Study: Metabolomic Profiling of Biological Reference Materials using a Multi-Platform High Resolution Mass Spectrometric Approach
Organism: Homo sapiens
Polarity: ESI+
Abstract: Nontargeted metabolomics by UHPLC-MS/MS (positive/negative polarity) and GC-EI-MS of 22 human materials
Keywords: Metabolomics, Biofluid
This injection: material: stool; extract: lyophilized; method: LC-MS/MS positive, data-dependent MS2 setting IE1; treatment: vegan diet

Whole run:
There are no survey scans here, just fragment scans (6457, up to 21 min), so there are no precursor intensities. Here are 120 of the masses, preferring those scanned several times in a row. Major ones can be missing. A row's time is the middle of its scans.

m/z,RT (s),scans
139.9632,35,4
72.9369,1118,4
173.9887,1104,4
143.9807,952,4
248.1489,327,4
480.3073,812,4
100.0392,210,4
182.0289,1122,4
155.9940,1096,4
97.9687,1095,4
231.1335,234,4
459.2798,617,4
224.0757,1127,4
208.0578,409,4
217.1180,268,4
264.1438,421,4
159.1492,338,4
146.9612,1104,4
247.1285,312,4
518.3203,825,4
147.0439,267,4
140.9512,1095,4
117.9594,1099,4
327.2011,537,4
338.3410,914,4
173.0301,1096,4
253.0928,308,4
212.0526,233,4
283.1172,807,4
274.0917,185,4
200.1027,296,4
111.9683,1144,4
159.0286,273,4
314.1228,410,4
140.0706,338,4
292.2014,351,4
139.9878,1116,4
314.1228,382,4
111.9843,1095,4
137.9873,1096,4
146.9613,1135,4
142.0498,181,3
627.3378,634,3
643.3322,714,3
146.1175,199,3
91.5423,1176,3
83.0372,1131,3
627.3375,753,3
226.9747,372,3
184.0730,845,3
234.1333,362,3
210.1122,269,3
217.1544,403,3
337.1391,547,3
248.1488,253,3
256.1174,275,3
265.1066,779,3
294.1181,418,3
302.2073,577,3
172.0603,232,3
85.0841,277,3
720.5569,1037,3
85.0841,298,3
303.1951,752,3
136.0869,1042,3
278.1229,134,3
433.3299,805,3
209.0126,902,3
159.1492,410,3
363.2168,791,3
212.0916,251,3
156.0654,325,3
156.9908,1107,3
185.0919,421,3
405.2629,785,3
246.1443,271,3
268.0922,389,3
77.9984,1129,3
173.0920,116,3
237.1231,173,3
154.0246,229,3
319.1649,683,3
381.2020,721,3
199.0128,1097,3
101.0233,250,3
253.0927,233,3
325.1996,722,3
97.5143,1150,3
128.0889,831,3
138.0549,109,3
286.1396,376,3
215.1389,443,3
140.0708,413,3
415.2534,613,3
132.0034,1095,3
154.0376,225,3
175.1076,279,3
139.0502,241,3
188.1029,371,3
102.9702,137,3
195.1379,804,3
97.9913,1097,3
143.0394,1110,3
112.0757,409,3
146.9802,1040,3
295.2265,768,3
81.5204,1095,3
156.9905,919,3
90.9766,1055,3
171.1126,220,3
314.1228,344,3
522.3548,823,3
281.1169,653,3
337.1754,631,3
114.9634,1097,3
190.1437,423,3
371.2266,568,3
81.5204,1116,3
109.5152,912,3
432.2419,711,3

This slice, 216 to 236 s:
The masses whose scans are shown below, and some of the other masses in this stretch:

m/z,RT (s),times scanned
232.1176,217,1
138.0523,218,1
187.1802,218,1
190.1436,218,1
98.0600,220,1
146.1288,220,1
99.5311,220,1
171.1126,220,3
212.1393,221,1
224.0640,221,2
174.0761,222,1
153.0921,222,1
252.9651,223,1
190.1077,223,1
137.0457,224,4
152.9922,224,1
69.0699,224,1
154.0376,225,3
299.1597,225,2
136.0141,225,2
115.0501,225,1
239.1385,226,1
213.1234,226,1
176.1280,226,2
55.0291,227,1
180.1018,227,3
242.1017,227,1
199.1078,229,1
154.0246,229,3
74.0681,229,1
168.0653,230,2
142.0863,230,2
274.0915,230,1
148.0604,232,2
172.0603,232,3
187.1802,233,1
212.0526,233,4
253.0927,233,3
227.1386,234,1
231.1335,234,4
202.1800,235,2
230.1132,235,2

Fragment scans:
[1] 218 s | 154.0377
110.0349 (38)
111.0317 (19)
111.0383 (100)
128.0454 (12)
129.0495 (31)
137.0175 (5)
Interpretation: Mass differences fit HNCO to 111.0317. Low-mass fragments fit 110.0349 C4H4N3O+. Formula: undetermined. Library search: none.

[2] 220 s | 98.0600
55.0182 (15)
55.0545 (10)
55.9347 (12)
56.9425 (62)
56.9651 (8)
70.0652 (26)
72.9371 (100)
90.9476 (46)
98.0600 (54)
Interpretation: Mass differences fit CO to 70.0652. Best ion formula, uncertain: C5H8NO+. This scan alone may not settle the call. Much of the strong signal is not assigned to this ion.

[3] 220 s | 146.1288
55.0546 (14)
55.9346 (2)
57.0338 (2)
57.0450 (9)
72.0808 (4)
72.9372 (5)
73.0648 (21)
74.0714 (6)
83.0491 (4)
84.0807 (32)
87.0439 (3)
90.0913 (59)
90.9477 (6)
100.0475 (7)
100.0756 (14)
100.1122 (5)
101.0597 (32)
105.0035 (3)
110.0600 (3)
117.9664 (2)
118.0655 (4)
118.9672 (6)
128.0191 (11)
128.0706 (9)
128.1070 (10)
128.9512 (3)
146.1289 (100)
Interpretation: Assigned product ions: 90.0913 C4H12NO+, 84.0807 C5H10N+, 73.0648 C4H9O+, 55.0546 C4H7+. Likely formula C6H15N3O ([M+H]+, ion C6H16N3O+). (p = 0.91)

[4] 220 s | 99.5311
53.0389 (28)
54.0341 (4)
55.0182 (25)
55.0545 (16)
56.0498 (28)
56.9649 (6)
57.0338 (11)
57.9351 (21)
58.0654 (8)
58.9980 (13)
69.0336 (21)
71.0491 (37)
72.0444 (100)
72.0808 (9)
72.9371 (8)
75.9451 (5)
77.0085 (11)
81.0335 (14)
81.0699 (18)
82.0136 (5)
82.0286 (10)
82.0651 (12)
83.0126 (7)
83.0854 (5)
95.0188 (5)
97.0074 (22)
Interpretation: Formula: undetermined. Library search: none.

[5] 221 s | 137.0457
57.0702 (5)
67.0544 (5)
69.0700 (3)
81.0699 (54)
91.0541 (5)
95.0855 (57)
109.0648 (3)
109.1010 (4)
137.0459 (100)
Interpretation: Likely formula C5H4N4O ([M+H]+, ion C5H5N4O+).

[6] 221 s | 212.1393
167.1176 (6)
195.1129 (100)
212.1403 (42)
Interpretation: Ion formula C10H18N3O2+; adduct and structure open. (p = 0.98)

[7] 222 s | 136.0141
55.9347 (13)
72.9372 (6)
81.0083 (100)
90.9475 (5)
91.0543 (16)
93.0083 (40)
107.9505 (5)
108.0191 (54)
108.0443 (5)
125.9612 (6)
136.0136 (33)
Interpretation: Mass differences fit CO to 108.0191, HNCO to 93.0083. Low-mass fragments fit 108.0191 C4H2N3O+. Formula: undetermined. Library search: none.

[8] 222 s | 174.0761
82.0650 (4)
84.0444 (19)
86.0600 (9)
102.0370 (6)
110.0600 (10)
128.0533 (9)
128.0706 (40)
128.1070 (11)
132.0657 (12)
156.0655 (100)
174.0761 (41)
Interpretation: Likely formula C7H11NO4 ([M+H]+, ion C7H12NO4+). (p = 0.71).
Ranked candidates for C7H11NO4 [M+H]+:
1-(2-hydroxyethyl)-5-oxopyrrolidine-2-carboxylic acid, O=C(O)C1CCC(=O)N1CCO: 0.17
4-amino-5,6-dioxoheptanoic acid, CC(=O)C(=O)C(N)CCC(=O)O: 0.04
CC(=O)C(=O)NCCCC(=O)O (in silico): 0.03
something else: 0.76

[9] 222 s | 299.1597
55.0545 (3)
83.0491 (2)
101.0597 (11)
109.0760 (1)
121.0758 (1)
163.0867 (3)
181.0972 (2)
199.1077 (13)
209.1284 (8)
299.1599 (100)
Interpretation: C14H23N2O5+ fits the precursor's mass; [M+H]+ of C14H22N2O5. Structure not assigned.

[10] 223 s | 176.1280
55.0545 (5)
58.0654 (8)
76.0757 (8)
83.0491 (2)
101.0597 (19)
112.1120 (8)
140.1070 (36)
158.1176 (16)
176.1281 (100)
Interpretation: Mass differences fit H2O to 158.1176, 2 H2O to 140.1070, CH2O2 + H2O to 112.1120. Tentatively 5-(2-hydroxypropylamino)pentanoic acid, CC(O)CNCCCCC(=O)O (C8H17NO3, [M+H]+). (p = 0.65).
Ranked candidates for C8H17NO3 [M+H]+:
5-(2-hydroxypropylamino)pentanoic acid, CC(O)CNCCCCC(=O)O: 0.65
something else: 0.35

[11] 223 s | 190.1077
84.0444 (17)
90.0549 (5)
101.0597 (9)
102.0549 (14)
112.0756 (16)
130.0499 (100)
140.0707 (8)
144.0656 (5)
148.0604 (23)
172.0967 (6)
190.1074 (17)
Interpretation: Assigned ions: 148.0604 C5H10NO4+, 130.0499 C5H8NO3+, 112.0756 C6H10NO+, 102.0549 C4H8NO2+, 101.0597 C5H9O2+, 84.0444 C4H6NO+. Ion formula C8H16NO4+; adduct and structure open. (p = 1.00)

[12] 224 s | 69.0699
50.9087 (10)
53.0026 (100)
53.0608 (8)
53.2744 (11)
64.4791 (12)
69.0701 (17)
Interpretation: Best ion formula, uncertain: C5H9+. This scan alone may not settle the call.

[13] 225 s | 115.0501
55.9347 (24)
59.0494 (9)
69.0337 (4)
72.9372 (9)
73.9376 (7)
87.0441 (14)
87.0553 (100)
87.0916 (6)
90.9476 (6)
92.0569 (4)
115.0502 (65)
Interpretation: Assigned product ions: 87.0553 C3H7N2O+, 59.0494 C3H7O+. Likely formula C4H6N2O2 ([M+H]+, ion C4H7N2O2+). (p = 0.96).
Ranked candidates for C4H6N2O2 [M+H]+:
2,5-Diketopiperazine, OC1=NCC(O)=NC1: 0.07
Dioxy-creatinine, CN1CC(O)=NC1=O: 0.07
something else: 0.86

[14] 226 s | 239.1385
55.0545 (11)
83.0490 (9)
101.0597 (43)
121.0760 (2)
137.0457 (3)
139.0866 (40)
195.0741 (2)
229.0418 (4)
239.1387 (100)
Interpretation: Fragment formulas: 139.0866 C7H11N2O+, 101.0597 C5H9O2+. Ion formula C12H19N2O3+; adduct and structure open. (p = 0.97)

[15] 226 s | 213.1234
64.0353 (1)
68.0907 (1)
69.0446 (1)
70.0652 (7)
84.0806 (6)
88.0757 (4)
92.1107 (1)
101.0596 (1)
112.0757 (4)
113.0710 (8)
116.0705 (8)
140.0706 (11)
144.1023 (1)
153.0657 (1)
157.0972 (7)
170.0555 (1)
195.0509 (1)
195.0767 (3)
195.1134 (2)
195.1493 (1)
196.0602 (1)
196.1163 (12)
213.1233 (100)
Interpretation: Mass differences fit H2O to 195.1134, C5H7NO3 to 84.0806. Ion formula C10H17N2O3+; adduct and structure open. This scan alone may not settle the call. (p = 0.94)

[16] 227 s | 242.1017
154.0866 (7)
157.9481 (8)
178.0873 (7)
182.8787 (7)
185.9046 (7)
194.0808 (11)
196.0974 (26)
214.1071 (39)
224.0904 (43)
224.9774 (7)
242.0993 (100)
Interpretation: Mass differences fit H2O to 224.0904, CO to 214.1071, CH2O2 to 196.0974. Low-mass fragments fit 154.0866 C8H12NO2+. Formula: undetermined. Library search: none.

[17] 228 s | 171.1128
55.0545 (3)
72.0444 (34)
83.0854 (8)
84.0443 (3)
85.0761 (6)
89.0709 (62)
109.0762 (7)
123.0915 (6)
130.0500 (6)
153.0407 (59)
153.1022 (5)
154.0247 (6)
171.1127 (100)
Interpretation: Fragments: 109.0762 C6H9N2+, 89.0709 C3H9N2O+, 83.0854 C6H11+, 72.0444 C3H6NO+. Ion formula C8H15N2O2+; adduct and structure open. (p = 0.99)

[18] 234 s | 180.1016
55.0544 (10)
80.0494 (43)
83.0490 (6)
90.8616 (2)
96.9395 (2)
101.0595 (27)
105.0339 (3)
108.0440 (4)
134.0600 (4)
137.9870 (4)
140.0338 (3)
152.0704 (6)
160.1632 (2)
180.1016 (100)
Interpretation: Mass differences fit C2H4 to 152.0704. Assigned product ions: 152.0704 C8H10NO2+, 101.0595 C5H9O2+, 80.0494 C5H6N+, 55.0544 C4H7+. [M]+ of C10H14NO2, probably carboxybutylpyridinium, O=C(O)CCCC[n+]1ccccc1. (p = 0.74).
Ranked candidates for C10H14NO2 [M]+:
carboxybutylpyridinium, O=C(O)CCCC[n+]1ccccc1: 0.74
something else: 0.26

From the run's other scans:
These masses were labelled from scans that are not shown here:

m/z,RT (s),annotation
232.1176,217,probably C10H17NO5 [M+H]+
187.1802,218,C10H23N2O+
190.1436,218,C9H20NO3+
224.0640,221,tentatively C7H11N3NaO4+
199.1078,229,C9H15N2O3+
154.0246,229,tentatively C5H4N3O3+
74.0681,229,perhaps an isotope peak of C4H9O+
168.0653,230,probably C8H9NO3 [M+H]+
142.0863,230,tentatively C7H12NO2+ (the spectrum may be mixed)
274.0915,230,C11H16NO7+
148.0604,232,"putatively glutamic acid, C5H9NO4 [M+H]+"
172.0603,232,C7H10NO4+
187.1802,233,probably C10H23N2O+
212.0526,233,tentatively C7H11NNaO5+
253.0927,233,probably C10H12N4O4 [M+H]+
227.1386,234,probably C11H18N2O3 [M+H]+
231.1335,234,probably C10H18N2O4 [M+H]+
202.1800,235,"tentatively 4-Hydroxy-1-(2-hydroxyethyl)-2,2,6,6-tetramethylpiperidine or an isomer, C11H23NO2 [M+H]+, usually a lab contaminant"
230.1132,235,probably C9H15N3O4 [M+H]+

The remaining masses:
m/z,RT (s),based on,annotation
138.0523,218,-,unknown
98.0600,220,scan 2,tentatively C5H8NO+ (the spectrum may be mixed)
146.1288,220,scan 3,probably C6H15N3O [M+H]+
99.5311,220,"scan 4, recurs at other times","unknown (perhaps background, or a peak's tail)"
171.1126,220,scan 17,C8H15N2O2+
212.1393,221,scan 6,C10H18N3O2+
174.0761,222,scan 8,probably C7H11NO4 [M+H]+
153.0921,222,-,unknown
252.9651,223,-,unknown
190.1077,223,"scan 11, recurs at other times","C8H16NO4+ (perhaps background, or a peak's tail)"
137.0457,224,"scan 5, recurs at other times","probably C5H4N4O [M+H]+ (perhaps background, or a peak's tail)"
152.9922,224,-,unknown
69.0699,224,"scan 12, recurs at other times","tentatively C5H9+ (perhaps background, or a peak's tail)"
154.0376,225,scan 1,unknown
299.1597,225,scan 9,probably C14H22N2O5 [M+H]+
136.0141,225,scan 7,unknown
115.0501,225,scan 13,probably C4H6N2O2 [M+H]+
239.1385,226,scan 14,C12H19N2O3+
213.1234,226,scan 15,probably C10H17N2O3+
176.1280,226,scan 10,"tentatively 5-(2-hydroxypropylamino)pentanoic acid, C8H17NO3 [M+H]+"
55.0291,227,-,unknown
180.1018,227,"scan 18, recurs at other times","likely carboxybutylpyridinium, C10H14NO2 [M]+ (perhaps background, or a peak's tail)"
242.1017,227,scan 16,unknown